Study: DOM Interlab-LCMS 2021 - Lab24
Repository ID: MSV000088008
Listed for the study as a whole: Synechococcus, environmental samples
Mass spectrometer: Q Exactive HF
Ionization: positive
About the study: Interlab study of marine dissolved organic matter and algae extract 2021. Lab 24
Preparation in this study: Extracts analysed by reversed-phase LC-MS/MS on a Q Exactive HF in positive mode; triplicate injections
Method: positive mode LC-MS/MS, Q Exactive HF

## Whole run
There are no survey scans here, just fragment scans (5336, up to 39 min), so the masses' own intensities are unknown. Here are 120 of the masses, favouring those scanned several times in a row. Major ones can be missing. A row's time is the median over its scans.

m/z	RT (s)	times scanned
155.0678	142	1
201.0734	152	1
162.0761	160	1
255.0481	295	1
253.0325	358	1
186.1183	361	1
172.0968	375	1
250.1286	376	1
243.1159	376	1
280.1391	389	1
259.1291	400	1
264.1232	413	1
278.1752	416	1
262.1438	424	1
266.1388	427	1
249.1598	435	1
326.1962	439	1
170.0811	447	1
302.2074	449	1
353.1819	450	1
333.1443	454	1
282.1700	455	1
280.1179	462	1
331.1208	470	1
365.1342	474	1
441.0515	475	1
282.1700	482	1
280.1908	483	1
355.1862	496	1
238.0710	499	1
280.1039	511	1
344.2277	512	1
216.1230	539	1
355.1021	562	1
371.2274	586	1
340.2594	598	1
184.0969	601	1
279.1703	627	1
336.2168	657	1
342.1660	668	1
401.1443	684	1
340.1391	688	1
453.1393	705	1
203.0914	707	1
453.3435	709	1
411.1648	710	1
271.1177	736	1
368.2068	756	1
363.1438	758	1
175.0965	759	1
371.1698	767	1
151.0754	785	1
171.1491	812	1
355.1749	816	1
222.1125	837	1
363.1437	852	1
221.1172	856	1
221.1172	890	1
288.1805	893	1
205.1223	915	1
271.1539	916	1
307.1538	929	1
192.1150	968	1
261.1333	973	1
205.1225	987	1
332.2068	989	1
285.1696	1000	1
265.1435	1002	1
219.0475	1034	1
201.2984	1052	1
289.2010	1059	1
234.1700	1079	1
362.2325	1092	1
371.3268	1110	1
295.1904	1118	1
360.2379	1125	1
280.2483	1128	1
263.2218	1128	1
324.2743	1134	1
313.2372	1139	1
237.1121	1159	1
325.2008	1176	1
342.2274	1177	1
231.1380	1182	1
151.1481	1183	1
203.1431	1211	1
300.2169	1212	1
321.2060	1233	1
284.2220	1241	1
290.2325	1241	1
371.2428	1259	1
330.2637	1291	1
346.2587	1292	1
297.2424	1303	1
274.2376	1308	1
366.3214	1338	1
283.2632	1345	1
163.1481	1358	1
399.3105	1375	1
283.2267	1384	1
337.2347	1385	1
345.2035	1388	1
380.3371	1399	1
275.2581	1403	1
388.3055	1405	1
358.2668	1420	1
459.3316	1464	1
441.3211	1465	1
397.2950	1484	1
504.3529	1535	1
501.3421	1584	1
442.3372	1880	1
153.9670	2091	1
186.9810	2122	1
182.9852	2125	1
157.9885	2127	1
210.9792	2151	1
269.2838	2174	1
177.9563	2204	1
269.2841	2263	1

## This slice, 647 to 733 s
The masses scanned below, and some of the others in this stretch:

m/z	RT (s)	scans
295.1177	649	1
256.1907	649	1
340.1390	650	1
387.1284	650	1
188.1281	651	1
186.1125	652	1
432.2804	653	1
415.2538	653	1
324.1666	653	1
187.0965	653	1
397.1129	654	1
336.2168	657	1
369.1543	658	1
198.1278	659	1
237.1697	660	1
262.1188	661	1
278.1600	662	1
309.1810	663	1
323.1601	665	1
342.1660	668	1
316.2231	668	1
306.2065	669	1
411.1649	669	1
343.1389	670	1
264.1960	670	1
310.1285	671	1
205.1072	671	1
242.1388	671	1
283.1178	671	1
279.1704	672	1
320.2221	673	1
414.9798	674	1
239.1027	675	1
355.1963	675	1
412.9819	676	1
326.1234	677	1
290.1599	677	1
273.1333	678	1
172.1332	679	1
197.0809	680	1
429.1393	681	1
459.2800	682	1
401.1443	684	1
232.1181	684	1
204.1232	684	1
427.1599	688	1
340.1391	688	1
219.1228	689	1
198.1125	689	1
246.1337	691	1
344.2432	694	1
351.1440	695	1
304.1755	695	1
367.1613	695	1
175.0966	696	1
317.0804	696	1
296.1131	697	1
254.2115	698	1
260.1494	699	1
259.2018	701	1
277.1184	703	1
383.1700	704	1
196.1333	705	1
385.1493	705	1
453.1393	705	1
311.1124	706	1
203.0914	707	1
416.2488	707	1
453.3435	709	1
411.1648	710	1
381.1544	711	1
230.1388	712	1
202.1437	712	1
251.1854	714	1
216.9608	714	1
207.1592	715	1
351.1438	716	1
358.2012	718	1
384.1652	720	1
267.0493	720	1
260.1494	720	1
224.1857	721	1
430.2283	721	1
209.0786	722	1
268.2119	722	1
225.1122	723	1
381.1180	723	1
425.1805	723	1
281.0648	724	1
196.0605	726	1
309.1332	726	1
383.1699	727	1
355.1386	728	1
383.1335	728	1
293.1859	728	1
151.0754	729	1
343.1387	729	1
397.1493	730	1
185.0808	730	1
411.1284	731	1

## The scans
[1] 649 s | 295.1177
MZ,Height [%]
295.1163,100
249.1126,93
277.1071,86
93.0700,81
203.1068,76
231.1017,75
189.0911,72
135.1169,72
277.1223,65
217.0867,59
The ion is C15H19O6+. Confidence 1.00.
Peak formulas, by exact mass: 295.1163 C15H19O6+ (precursor); 277.1071 C15H17O5+ (loss of H2O); 249.1126 C14H17O4+ (loss of CH2O2); 231.1017 C14H15O3+ (loss of CH2O2 + H2O); 217.0867 C13H13O3+ (loss of C2H6O3); 203.1068 C13H15O2+ (loss of C2H4O4); 189.0911 C12H13O2+ (loss of C3H6O4); 135.1169 C10H15+ (loss of C5H4O6); 93.0700 C7H9+

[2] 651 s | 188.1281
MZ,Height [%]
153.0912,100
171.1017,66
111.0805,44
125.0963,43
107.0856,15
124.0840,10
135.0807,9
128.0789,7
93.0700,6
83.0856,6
Level 3: related to the [M+NH4]+ ion of gamma-Octanolactone, CCCCC1CCC(=O)O1, with +CO (+27.9949 Da). So [M+NH4]+ of C9H14O3. The formula is firmer than the structure.
Peak formulas, by exact mass: 171.1017 C9H15O3+ (loss of NH3); 153.0912 C9H13O2+ (loss of H2O + NH3); 135.0807 C9H11O+ (loss of 2 H2O + NH3); 125.0963 C8H13O+ (loss of CH5NO2); 111.0805 C7H11O+ (loss of C2H7NO2); 107.0856 C8H11+; 83.0856 C6H11+ (loss of C3H7NO3)

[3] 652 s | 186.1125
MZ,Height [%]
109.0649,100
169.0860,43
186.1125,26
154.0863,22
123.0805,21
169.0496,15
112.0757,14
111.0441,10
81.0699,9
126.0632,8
The ion is C9H16NO3+. Confidence 1.00.
Peak formulas, by exact mass: 186.1125 C9H16NO3+ (precursor); 169.0860 C9H13O3+ (loss of NH3); 154.0863 C8H12NO2+ (loss of CH4O); 123.0805 C8H11O+ (loss of CH5NO2); 111.0441 C6H7O2+ (loss of C3H9NO); 109.0649 C7H9O+ (loss of C2H7NO2); 81.0699 C6H9+ (loss of C3H7NO3)

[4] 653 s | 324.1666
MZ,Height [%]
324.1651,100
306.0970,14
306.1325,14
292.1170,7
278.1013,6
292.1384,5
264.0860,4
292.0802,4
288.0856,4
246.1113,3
Reads as metal adduct ion. Confidence 0.64.

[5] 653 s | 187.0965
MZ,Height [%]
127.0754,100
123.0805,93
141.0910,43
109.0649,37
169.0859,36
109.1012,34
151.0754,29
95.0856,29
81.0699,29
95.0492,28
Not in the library, but it fragments like Hydroxyphenyllactic acid (O=C(O)C(O)Cc1ccc(O)cc1) offset by +4.0313 = +H4. Formula C9H14O4, [M+H]+. The link is tentative.
Peak formulas, by exact mass: 169.0859 C9H13O3+ (loss of H2O); 151.0754 C9H11O2+ (loss of 2 H2O); 141.0910 C8H13O2+ (loss of CH2O2); 127.0754 C7H11O2+ (loss of C2H4O2); 123.0805 C8H11O+ (loss of CH2O2 + H2O); 109.1012 C8H13+ (loss of CH2O4); 109.0649 C7H9O+ (loss of C2H6O3); 95.0856 C7H11+ (loss of C2H4O4); 95.0492 C6H7O+ (loss of C3H8O3); 81.0699 C6H9+ (loss of C3H6O4)

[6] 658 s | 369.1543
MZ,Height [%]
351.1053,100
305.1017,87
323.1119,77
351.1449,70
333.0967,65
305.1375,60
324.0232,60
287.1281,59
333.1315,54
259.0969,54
C18H25O8+; most likely C18H24O8 as [M+H]+. No structure assigned. Confidence 0.96.
Peak formulas, by exact mass: 351.1449 C18H23O7+ (loss of H2O); 323.1119 C16H19O7+ (loss of C2H6O); 305.1017 C16H17O6+; 287.1281 C17H19O4+; 259.0969 C15H15O4+

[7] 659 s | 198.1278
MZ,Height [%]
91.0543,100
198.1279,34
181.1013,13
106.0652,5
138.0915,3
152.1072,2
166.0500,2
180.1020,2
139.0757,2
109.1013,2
The ion is C14H16N+. Confidence 1.00. Class: Benzene and substituted derivatives.
Peak formulas, by exact mass: 198.1279 C14H16N+ (precursor); 181.1013 C14H13+ (loss of NH3); 106.0652 C7H8N+ (loss of C7H8); 91.0543 C7H7+ (loss of C7H9N)

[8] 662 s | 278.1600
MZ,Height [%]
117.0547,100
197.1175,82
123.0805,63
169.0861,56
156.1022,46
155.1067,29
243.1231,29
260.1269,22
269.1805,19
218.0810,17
The ion is C12H24NO6+. Confidence 1.00.
Peak formulas, by exact mass: 243.1231 C12H19O5+ (loss of H2O + NH3); 197.1175 C11H17O3+; 169.0861 C9H13O3+; 156.1022 C8H14NO2+ (loss of C4H10O4); 155.1067 C9H15O2+ (loss of C3H9NO4); 123.0805 C8H11O+; 117.0547 C5H9O3+ (loss of C7H15NO3)

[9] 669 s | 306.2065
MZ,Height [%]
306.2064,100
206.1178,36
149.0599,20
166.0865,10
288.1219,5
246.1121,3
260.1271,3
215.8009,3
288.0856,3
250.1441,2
C18H28NO3+; most likely C18H27NO3 as [M+H]+. No structure assigned. Confidence 0.94.
Peak formulas, by exact mass: 306.2064 C18H28NO3+ (precursor); 250.1441 C14H20NO3+ (loss of C4H8); 206.1178 C12H16NO2+ (loss of C6H12O); 166.0865 C9H12NO2+ (loss of C9H16O); 149.0599 C9H9O2+ (loss of C9H19NO)
Chance of each structure for C18H27NO3 [M+H]+: 0.13 CC1(C)CC(O)CC(C)(C)N1CCOC(=O)c1ccccc1 (in silico); 0.87 something else

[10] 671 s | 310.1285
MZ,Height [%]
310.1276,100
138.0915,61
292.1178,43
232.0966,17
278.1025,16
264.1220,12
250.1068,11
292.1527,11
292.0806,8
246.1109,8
The ion is C15H20NO6+. Confidence 1.00.
Peak formulas, by exact mass: 310.1276 C15H20NO6+ (precursor); 292.1178 C15H18NO5+ (loss of H2O); 278.1025 C14H16NO5+ (loss of CH4O); 250.1068 C13H16NO4+ (loss of C2H4O2); 232.0966 C13H14NO3+ (loss of C2H6O3); 138.0915 C8H12NO+ (loss of C7H8O5)

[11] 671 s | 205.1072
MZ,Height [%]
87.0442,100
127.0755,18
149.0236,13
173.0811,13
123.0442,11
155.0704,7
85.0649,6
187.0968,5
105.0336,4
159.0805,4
C9H17O5+; most likely C9H16O5 as [M+H]+. No structure assigned. Confidence 0.96.
Peak formulas, by exact mass: 187.0968 C9H15O4+ (loss of H2O); 173.0811 C8H13O4+ (loss of CH4O); 155.0704 C8H11O3+; 127.0755 C7H11O2+ (loss of C2H6O3); 123.0442 C7H7O2+; 105.0336 C7H5O+; 87.0442 C4H7O2+ (loss of C5H10O3); 85.0649 C5H9O+ (loss of C4H8O4)

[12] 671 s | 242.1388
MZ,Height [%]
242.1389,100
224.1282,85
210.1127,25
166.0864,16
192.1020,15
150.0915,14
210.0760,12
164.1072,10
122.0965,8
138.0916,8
C12H20NO4+; most likely C12H19NO4 as [M+H]+. No structure assigned. Confidence 0.90.
Peak formulas, by exact mass: 242.1389 C12H20NO4+ (precursor); 224.1282 C12H18NO3+ (loss of H2O); 210.1127 C11H16NO3+ (loss of CH4O); 192.1020 C11H14NO2+; 166.0864 C9H12NO2+ (loss of C3H8O2); 164.1072 C10H14NO+ (loss of C2H6O3); 150.0915 C9H12NO+ (loss of C3H8O3); 138.0916 C8H12NO+ (loss of C4H8O3); 122.0965 C8H12N+ (loss of C4H8O4)

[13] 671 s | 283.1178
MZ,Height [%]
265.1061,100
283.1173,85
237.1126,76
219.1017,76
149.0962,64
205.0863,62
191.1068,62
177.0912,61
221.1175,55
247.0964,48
C14H19O6+; most likely C14H18O6 as [M+H]+. No structure assigned. Confidence 0.86.
Peak formulas, by exact mass: 283.1173 C14H19O6+ (precursor); 247.0964 C14H15O4+ (loss of 2 H2O); 237.1126 C13H17O4+ (loss of CH2O2); 221.1175 C13H17O3+ (loss of CH2O3); 219.1017 C13H15O3+ (loss of CH2O2 + H2O); 205.0863 C12H13O3+ (loss of C2H6O3); 191.1068 C12H15O2+ (loss of C2H4O4); 177.0912 C11H13O2+ (loss of C3H6O4); 149.0962 C10H13O+ (loss of C4H6O5)

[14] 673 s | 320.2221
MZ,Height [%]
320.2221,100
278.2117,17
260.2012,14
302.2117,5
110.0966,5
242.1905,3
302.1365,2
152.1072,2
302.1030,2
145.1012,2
The ion is C19H30NO3+. Confidence 1.00.
Peak formulas, by exact mass: 320.2221 C19H30NO3+ (precursor); 302.2117 C19H28NO2+ (loss of H2O); 278.2117 C17H28NO2+ (loss of C2H2O); 260.2012 C17H26NO+ (loss of C2H4O2); 242.1905 C17H24N+ (loss of C2H6O3); 152.1072 C9H14NO+ (loss of C10H16O2); 145.1012 C11H13+ (loss of C8H17NO3); 110.0966 C7H12N+

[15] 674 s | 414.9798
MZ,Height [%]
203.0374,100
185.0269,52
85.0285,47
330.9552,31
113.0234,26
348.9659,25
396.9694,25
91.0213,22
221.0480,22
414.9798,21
Precursor loses H2O to 396.9694. Small ions: 113.0234 C5H5O3+, 85.0285 C4H5O2+.

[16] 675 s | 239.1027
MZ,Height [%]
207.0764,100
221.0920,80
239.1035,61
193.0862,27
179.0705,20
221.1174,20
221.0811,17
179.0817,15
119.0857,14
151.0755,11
C11H15N2O4+; most likely C11H14N2O4 as [M+H]+. No structure assigned. Confidence 0.82.
Peak formulas, by exact mass: 239.1035 C11H15N2O4+ (precursor); 221.0920 C11H13N2O3+ (loss of H2O); 207.0764 C10H11N2O3+ (loss of CH4O); 179.0817 C9H11N2O2+ (loss of C2H4O2); 179.0705 C10H11O3+ (loss of CH4N2O); 151.0755 C9H11O2+ (loss of C2H4N2O2); 119.0857 C9H11+ (loss of C2H4N2O4)

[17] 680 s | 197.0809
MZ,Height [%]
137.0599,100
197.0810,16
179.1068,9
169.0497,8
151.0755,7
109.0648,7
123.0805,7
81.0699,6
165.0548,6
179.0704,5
C10H13O4+; most likely C10H12O4 as [M+H]+. No structure assigned. Confidence 0.73.
Peak formulas, by exact mass: 197.0810 C10H13O4+ (precursor); 179.0704 C10H11O3+ (loss of H2O); 169.0497 C8H9O4+ (loss of C2H4); 165.0548 C9H9O3+ (loss of CH4O); 151.0755 C9H11O2+ (loss of CH2O2); 137.0599 C8H9O2+ (loss of C2H4O2); 123.0805 C8H11O+ (loss of C2H2O3); 109.0648 C7H9O+ (loss of C3H4O3); 81.0699 C6H9+ (loss of C4H4O4)

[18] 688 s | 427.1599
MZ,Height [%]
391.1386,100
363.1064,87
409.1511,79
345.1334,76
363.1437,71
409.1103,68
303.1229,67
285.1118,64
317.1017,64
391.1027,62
C20H27O10+; most likely C20H26O10 as [M+H]+. No structure assigned. Confidence 0.97.
Peak formulas, by exact mass: 391.1386 C20H23O8+ (loss of 2 H2O); 363.1437 C19H23O7+ (loss of CH2O2 + H2O); 345.1334 C19H21O6+; 317.1017 C17H17O6+; 303.1229 C17H19O5+ (loss of C3H8O5); 285.1118 C17H17O4+

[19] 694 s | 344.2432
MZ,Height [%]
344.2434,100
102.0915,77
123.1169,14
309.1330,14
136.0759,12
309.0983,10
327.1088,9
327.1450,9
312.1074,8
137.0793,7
Best ion formula, uncertain: C18H34NO5+. The call may need more than this one scan. Confidence 0.80.
Peak formulas, by exact mass: 344.2434 C18H34NO5+ (precursor); 136.0759 C8H10NO+; 123.1169 C9H15+; 102.0915 C5H12NO+
Chance of each structure for C18H33NO5 [M+H]+: 0.06 CC(C)OC(=O)CCC(=O)OCCN1C(C)(C)CC(O)CC1(C)C (in silico); 0.04 COC(C)C(=O)CCC(=O)OCCN1C(C)(C)CC(O)CC1(C)C; 0.03 CCCOC(=O)CCC(=O)OCCN1C(C)(C)CC(O)CC1(C)C (in silico); 0.87 something else

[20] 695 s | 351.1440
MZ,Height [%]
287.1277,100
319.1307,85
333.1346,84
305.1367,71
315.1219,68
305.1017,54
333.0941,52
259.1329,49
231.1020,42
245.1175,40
C18H23O7+; most likely C18H22O7 as [M+H]+. No structure assigned. Confidence 0.95.
Peak formulas, by exact mass: 305.1017 C16H17O6+ (loss of C2H6O); 287.1277 C17H19O4+ (loss of CH2O2 + H2O); 259.1329 C16H19O3+ (loss of C2H4O4); 245.1175 C15H17O3+ (loss of C3H6O4); 231.1020 C14H15O3+ (loss of C4H8O4)

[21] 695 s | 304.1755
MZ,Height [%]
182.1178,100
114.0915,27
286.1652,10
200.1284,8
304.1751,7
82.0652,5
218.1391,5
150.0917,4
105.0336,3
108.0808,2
C14H26NO6+; most likely C14H25NO6 as [M+H]+. No structure assigned. A better scan would help confirm this. Confidence 0.92.
Peak formulas, by exact mass: 304.1751 C14H26NO6+ (precursor); 286.1652 C14H24NO5+ (loss of H2O); 218.1391 C10H20NO4+ (loss of C4H6O2); 200.1284 C10H18NO3+ (loss of C4H8O3); 182.1178 C10H16NO2+ (loss of C4H10O4); 150.0917 C9H12NO+; 114.0915 C6H12NO+ (loss of C8H14O5); 82.0652 C5H8N+

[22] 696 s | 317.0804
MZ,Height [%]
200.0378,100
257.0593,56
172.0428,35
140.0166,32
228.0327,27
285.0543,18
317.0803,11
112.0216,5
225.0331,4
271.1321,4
C12H17N2O6S+; most likely C12H16N2O6S as [M+H]+. No structure assigned. Confidence 0.96. Class: Carboxylic acids and derivatives.
Peak formulas, by exact mass: 317.0803 C12H17N2O6S+ (precursor); 285.0543 C11H13N2O5S+ (loss of CH4O); 257.0593 C10H13N2O4S+ (loss of C2H4O2); 228.0327 C9H10NO4S+ (loss of C3H7NO2); 225.0331 C9H9N2O3S+ (loss of C3H8O3); 200.0378 C8H10NO3S+ (loss of C4H7NO3); 172.0428 C7H10NO2S+ (loss of C5H7NO4); 140.0166 C6H6NOS+ (loss of C6H11NO5); 112.0216 C5H6NS+
Chance of each structure for C12H16N2O6S [M+H]+: 0.11 COC(=O)CNC(=O)C1CSC2(C(=O)OC)CCC(=O)N12 (in silico); 0.89 something else

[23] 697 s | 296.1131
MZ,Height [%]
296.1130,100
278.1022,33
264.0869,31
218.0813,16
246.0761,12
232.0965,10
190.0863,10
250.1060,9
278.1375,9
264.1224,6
The ion is C14H18NO6+. Confidence 1.00.
Peak formulas, by exact mass: 296.1130 C14H18NO6+ (precursor); 278.1022 C14H16NO5+ (loss of H2O); 264.0869 C13H14NO5+ (loss of CH4O); 246.0761 C13H12NO4+; 232.0965 C13H14NO3+ (loss of CH2O2 + H2O); 218.0813 C12H12NO3+ (loss of C2H6O3); 190.0863 C11H12NO2+ (loss of C3H6O4)

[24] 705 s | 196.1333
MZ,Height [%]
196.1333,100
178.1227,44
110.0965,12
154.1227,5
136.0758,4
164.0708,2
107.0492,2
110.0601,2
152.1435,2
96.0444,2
The ion is C11H18NO2+. Confidence 0.97.
Peak formulas, by exact mass: 196.1333 C11H18NO2+ (precursor); 178.1227 C11H16NO+ (loss of H2O); 154.1227 C9H16NO+ (loss of C2H2O); 152.1435 C10H18N+ (loss of CO2); 136.0758 C8H10NO+ (loss of C3H8O); 110.0965 C7H12N+ (loss of C4H6O2); 110.0601 C6H8NO+ (loss of C5H10O); 107.0492 C7H7O+ (loss of C4H11NO); 96.0444 C5H6NO+ (loss of C6H12O)

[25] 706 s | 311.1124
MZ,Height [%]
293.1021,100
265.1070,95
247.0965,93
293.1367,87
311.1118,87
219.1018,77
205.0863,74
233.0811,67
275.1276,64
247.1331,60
C15H19O7+; most likely C15H18O7 as [M+H]+. No structure assigned. Confidence 0.76.
Peak formulas, by exact mass: 311.1118 C15H19O7+ (precursor); 293.1021 C15H17O6+ (loss of H2O); 265.1070 C14H17O5+ (loss of CH2O2); 247.0965 C14H15O4+ (loss of CH2O2 + H2O); 233.0811 C13H13O4+ (loss of C2H6O3); 219.1018 C13H15O3+ (loss of C2H4O4); 205.0863 C12H13O3+ (loss of C3H6O4)

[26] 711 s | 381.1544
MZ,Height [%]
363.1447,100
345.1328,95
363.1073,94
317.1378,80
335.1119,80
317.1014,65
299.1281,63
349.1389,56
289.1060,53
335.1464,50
C19H25O8+; most likely C19H24O8 as [M+H]+. No structure assigned. Confidence 0.95.
Peak formulas, by exact mass: 363.1447 C19H23O7+ (loss of H2O); 345.1328 C19H21O6+ (loss of 2 H2O); 335.1119 C17H19O7+ (loss of C2H6O); 317.1378 C18H21O5+ (loss of CH2O2 + H2O); 317.1014 C17H17O6+; 299.1281 C18H19O4+

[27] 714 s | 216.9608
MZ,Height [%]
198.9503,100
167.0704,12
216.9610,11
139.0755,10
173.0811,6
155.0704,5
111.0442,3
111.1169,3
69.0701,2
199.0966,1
C6H6BrN2O2+; most likely C6H5BrN2O2 as [M+H]+. No structure assigned. Confidence 0.86.
Peak formulas, by exact mass: 216.9610 C6H6BrN2O2+ (precursor); 198.9503 C6H4BrN2O+ (loss of H2O)
Chance of each structure for C6H5BrN2O2 [M+H]+: 0.27 2-amino-5-bromopyridine-3-carboxylic acid, Nc1ncc(Br)cc1C(=O)O; 0.73 something else

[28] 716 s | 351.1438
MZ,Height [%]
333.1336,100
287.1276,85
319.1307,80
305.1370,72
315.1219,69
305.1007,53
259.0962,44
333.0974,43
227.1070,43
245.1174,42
C18H23O7+; most likely C18H22O7 as [M+H]+. No structure assigned. Confidence 0.96.
Peak formulas, by exact mass: 333.1336 C18H21O6+ (loss of H2O); 287.1276 C17H19O4+ (loss of CH2O2 + H2O); 259.0962 C15H15O4+ (loss of C3H8O3); 245.1174 C15H17O3+ (loss of C3H6O4); 227.1070 C15H15O2+ (loss of C3H8O5)

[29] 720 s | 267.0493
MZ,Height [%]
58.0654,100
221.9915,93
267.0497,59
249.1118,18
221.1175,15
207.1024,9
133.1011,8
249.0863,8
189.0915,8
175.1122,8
Tentatively 5-Bromo-DMT, CN(C)CCc1c[nH]c2ccc(Br)cc12 or a related isomer (C12H15BrN2, [M+H]+). Confidence 0.51. Class: Indoles and derivatives.
Peak formulas, by exact mass: 267.0497 C12H16BrN2+ (precursor); 221.9915 C10H9BrN+ (loss of C2H7N); 133.1011 C10H13+ (loss of C2H3BrN2); 58.0654 C3H8N+
Chance of each structure for C12H15BrN2 [M+H]+: 0.35 5-Bromo-DMT, CN(C)CCc1c[nH]c2ccc(Br)cc12; 0.05 2-(6-bromo-1H-indol-3-yl)-N,N-dimethylethanamine, CN(C)CCc1c[nH]c2cc(Br)ccc12; 0.60 something else

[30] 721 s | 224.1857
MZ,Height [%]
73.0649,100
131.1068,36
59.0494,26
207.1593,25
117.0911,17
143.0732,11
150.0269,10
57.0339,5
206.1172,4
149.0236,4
C10H26NO4+; most likely C10H22O4 as [M+NH4]+. No structure assigned. Confidence 0.99. Class: Organooxygen compounds.
Peak formulas, by exact mass: 207.1593 C10H23O4+ (loss of NH3); 131.1068 C7H15O2+; 117.0911 C6H13O2+; 73.0649 C4H9O+; 59.0494 C3H7O+; 57.0339 C3H5O+

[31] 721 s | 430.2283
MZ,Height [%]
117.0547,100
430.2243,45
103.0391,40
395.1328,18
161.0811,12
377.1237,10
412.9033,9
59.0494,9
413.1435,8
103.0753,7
Tentatively COC(=O)COCCOCCOCCOCCOCCOCCOCC(=O)O or a related isomer (C17H32O11, [M+NH4]+). Confidence 0.51. Class: Carboxylic acids and derivatives.
Peak formulas, by exact mass: 430.2243 C17H36NO11+ (precursor); 161.0811 C7H13O4+; 117.0547 C5H9O3+; 103.0753 C5H11O2+; 103.0391 C4H7O3+; 59.0494 C3H7O+
Chance of each structure for C17H32O11 [M+NH4]+: 0.44 COC(=O)COCCOCCOCCOCCOCCOCCOCC(=O)O; 0.56 something else

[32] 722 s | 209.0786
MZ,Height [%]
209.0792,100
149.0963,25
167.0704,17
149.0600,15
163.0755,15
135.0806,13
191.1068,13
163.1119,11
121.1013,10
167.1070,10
Best ion formula, uncertain: C9H14NaO4+.

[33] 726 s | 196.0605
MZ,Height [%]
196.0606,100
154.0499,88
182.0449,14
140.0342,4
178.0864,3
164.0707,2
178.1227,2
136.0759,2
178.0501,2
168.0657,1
C9H10NO4+; most likely C9H9NO4 as [M+H]+. No structure assigned. Confidence 0.98. Class: Pyridines and derivatives.
Peak formulas, by exact mass: 196.0606 C9H10NO4+ (precursor); 182.0449 C8H8NO4+ (loss of CH2); 154.0499 C7H8NO3+ (loss of C2H2O); 140.0342 C6H6NO3+ (loss of C3H4O)
Chance of each structure for C9H9NO4 [M+H]+: 0.40 COC(=O)c1cccc(C(=O)OC)n1; 0.04 dimethyl pyridine-2,5-dicarboxylate, COC(=O)c1ccc(C(=O)OC)nc1; 0.56 something else

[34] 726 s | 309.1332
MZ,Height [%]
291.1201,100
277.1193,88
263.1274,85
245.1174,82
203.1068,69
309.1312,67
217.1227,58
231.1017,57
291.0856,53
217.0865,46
C16H21O6+; most likely C16H20O6 as [M+H]+. No structure assigned. Confidence 0.80.
Peak formulas, by exact mass: 309.1312 C16H21O6+ (precursor); 263.1274 C15H19O4+ (loss of CH2O2); 245.1174 C15H17O3+ (loss of CH2O2 + H2O); 231.1017 C14H15O3+ (loss of C2H6O3); 217.1227 C14H17O2+ (loss of C2H4O4); 217.0865 C13H13O3+ (loss of C3H8O3); 203.1068 C13H15O2+ (loss of C3H6O4)

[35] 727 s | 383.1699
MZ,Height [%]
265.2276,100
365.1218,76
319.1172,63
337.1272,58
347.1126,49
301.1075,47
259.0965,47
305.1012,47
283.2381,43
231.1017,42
C19H27O8+; most likely C19H26O8 as [M+H]+. No structure assigned. Confidence 0.91.
Peak formulas, by exact mass: 319.1172 C17H19O6+; 305.1012 C16H17O6+; 301.1075 C17H17O5+; 231.1017 C14H15O3+ (loss of C5H12O5)

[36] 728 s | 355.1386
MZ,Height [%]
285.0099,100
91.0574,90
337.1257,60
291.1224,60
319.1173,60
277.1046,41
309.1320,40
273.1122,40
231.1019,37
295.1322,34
C17H23O8+; most likely C17H22O8 as [M+H]+. No structure assigned. Confidence 0.92.
Peak formulas, by exact mass: 319.1173 C17H19O6+ (loss of 2 H2O); 291.1224 C16H19O5+ (loss of CH2O2 + H2O); 273.1122 C16H17O4+; 231.1019 C14H15O3+ (loss of C3H8O5)

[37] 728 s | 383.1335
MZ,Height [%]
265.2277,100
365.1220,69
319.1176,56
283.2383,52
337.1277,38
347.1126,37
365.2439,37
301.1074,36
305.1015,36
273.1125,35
C18H23O9+; most likely C18H22O9 as [M+H]+. No structure assigned. Confidence 0.82.
Peak formulas, by exact mass: 347.1126 C18H19O7+ (loss of 2 H2O); 337.1277 C17H21O7+ (loss of CH2O2); 319.1176 C17H19O6+ (loss of CH2O2 + H2O); 305.1015 C16H17O6+ (loss of C2H6O3); 301.1074 C17H17O5+; 273.1125 C16H17O4+ (loss of C2H6O5)

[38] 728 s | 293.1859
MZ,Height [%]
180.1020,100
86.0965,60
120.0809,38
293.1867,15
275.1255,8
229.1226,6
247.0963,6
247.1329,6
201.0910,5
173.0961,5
Tentatively COC(=O)C(Cc1ccccc1)NC(=O)C(N)CC(C)C or a related isomer (C16H24N2O3, [M+H]+). Confidence 0.52. Class: Carboxylic acids and derivatives.
Peak formulas, by exact mass: 293.1867 C16H25N2O3+ (precursor); 247.1329 C15H19O3+ (loss of CH6N2); 229.1226 C15H17O2+; 201.0910 C13H13O2+; 180.1020 C10H14NO2+ (loss of C6H11NO); 173.0961 C12H13O+ (loss of C4H12N2O2); 120.0809 C8H10N+ (loss of C8H15NO3); 86.0965 C5H12N+
Chance of each structure for C16H24N2O3 [M+H]+: 0.39 COC(=O)C(Cc1ccccc1)NC(=O)C(N)CC(C)C; 0.61 something else

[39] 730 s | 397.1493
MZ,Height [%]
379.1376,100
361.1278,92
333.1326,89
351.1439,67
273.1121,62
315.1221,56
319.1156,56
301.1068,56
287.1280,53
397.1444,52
Precursor loses 2 H2O to 361.1278, CH2O2 to 351.1439, CH2O2 + H2O to 333.1326.

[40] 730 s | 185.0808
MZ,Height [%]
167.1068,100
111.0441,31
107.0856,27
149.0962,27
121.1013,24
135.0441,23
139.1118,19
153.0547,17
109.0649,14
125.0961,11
The ion is C9H13O4+.

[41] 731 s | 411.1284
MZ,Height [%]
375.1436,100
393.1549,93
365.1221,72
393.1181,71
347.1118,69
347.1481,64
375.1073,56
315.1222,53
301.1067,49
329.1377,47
C19H23O10+; most likely C19H22O10 as [M+H]+. No structure assigned. Confidence 0.84.
Peak formulas, by exact mass: 393.1181 C19H21O9+ (loss of H2O); 375.1073 C19H19O8+ (loss of 2 H2O); 347.1118 C18H19O7+ (loss of CH2O2 + H2O); 315.1222 C18H19O5+ (loss of CH4O5); 301.1067 C17H17O5+ (loss of C2H6O5)

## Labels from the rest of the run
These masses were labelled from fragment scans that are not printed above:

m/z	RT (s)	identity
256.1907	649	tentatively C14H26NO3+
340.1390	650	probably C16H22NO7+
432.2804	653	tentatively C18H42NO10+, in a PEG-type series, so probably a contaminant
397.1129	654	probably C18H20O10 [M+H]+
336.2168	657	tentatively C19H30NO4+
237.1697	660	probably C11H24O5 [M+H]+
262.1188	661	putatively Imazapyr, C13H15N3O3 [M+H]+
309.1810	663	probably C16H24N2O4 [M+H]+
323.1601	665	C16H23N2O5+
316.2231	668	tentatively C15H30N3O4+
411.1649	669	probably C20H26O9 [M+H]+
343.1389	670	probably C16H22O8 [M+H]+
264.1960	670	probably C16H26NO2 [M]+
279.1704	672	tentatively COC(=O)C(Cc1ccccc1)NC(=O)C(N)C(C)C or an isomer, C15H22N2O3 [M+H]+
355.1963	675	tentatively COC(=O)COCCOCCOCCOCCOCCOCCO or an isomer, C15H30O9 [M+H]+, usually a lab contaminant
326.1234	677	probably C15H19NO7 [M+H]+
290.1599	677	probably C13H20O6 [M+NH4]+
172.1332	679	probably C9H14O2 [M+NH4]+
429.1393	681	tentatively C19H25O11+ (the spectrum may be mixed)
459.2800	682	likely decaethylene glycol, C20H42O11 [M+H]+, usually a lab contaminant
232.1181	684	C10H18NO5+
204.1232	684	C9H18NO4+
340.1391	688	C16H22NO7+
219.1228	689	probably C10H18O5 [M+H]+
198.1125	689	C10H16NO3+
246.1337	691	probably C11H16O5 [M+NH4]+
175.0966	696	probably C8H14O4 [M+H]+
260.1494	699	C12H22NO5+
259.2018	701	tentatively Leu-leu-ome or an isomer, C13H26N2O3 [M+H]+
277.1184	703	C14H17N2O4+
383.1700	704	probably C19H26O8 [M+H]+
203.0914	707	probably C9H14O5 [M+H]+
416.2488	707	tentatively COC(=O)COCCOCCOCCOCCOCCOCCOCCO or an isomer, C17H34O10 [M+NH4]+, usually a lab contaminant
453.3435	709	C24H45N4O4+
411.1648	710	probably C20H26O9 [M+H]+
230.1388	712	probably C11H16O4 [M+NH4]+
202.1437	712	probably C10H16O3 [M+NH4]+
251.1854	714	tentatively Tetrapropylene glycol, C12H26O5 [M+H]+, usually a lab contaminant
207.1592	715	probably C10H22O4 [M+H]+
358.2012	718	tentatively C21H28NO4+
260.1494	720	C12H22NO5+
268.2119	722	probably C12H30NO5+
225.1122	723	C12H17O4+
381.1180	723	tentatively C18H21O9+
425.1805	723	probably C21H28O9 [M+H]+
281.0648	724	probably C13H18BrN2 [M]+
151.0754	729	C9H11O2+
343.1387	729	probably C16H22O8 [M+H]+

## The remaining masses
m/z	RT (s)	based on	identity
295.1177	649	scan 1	C15H19O6+
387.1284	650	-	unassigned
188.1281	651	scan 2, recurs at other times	probably C9H14O3 [M+NH4]+ (perhaps background, or a peak's tail)
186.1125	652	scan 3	C9H16NO3+
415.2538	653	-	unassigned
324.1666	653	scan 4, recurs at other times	probably a metal adduct ion (perhaps background, or a peak's tail)
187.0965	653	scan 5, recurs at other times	probably C9H14O4 [M+H]+ (perhaps background, or a peak's tail)
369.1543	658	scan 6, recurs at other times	probably C18H24O8 [M+H]+ (perhaps background, or a peak's tail)
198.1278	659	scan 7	C14H16N+
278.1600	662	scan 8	C12H24NO6+
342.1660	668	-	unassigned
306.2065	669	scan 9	probably C18H27NO3 [M+H]+
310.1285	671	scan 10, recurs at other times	C15H20NO6+ (perhaps background, or a peak's tail)
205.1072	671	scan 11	probably C9H16O5 [M+H]+
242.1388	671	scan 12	probably C12H19NO4 [M+H]+
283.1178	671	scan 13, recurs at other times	probably C14H18O6 [M+H]+ (perhaps background, or a peak's tail)
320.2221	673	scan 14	C19H30NO3+
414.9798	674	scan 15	unassigned
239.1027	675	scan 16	probably C11H14N2O4 [M+H]+
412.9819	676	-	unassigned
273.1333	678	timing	probably [M+H]+ of the molecule that gives 290.1599 (C13H20O6)
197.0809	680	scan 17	probably C10H12O4 [M+H]+
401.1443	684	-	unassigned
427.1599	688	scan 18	probably C20H26O10 [M+H]+
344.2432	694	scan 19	tentatively C18H34NO5+
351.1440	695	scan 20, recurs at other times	probably C18H22O7 [M+H]+ (perhaps background, or a peak's tail)
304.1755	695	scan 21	probably C14H25NO6 [M+H]+
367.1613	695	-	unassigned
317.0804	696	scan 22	probably C12H16N2O6S [M+H]+
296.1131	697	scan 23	C14H18NO6+
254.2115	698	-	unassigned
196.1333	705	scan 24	C11H18NO2+
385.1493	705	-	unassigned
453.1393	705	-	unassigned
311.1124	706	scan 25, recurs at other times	probably C15H18O7 [M+H]+ (perhaps background, or a peak's tail)
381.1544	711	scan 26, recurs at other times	probably C19H24O8 [M+H]+ (perhaps background, or a peak's tail)
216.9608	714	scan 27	probably C6H5BrN2O2 [M+H]+
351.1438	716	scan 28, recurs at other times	probably C18H22O7 [M+H]+ (perhaps background, or a peak's tail)
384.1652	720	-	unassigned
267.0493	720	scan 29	tentatively 5-Bromo-DMT or an isomer, C12H15BrN2 [M+H]+
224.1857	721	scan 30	probably C10H22O4 [M+NH4]+
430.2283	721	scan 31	tentatively COC(=O)COCCOCCOCCOCCOCCOCCOCC(=O)O or an isomer, C17H32O11 [M+NH4]+, usually a lab contaminant
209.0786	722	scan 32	tentatively C9H14NaO4+
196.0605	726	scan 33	probably C9H9NO4 [M+H]+
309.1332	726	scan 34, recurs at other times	probably C16H20O6 [M+H]+ (perhaps background, or a peak's tail)
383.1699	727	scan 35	probably C19H26O8 [M+H]+
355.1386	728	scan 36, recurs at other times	probably C17H22O8 [M+H]+ (perhaps background, or a peak's tail)
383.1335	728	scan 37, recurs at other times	probably C18H22O9 [M+H]+ (perhaps background, or a peak's tail)
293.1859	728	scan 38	tentatively COC(=O)C(Cc1ccccc1)NC(=O)C(N)CC(C)C or an isomer, C16H24N2O3 [M+H]+
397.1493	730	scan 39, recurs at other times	unassigned (perhaps background, or a peak's tail)
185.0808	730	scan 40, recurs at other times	probably C9H13O4+ (perhaps background, or a peak's tail)
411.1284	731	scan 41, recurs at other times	probably C19H22O10 [M+H]+ (perhaps background, or a peak's tail)

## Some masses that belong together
- At 677 s, 2 masses probably come from one molecule, C13H20O6: 290.1599 [M+NH4]+ and 273.1333 [M+H]+.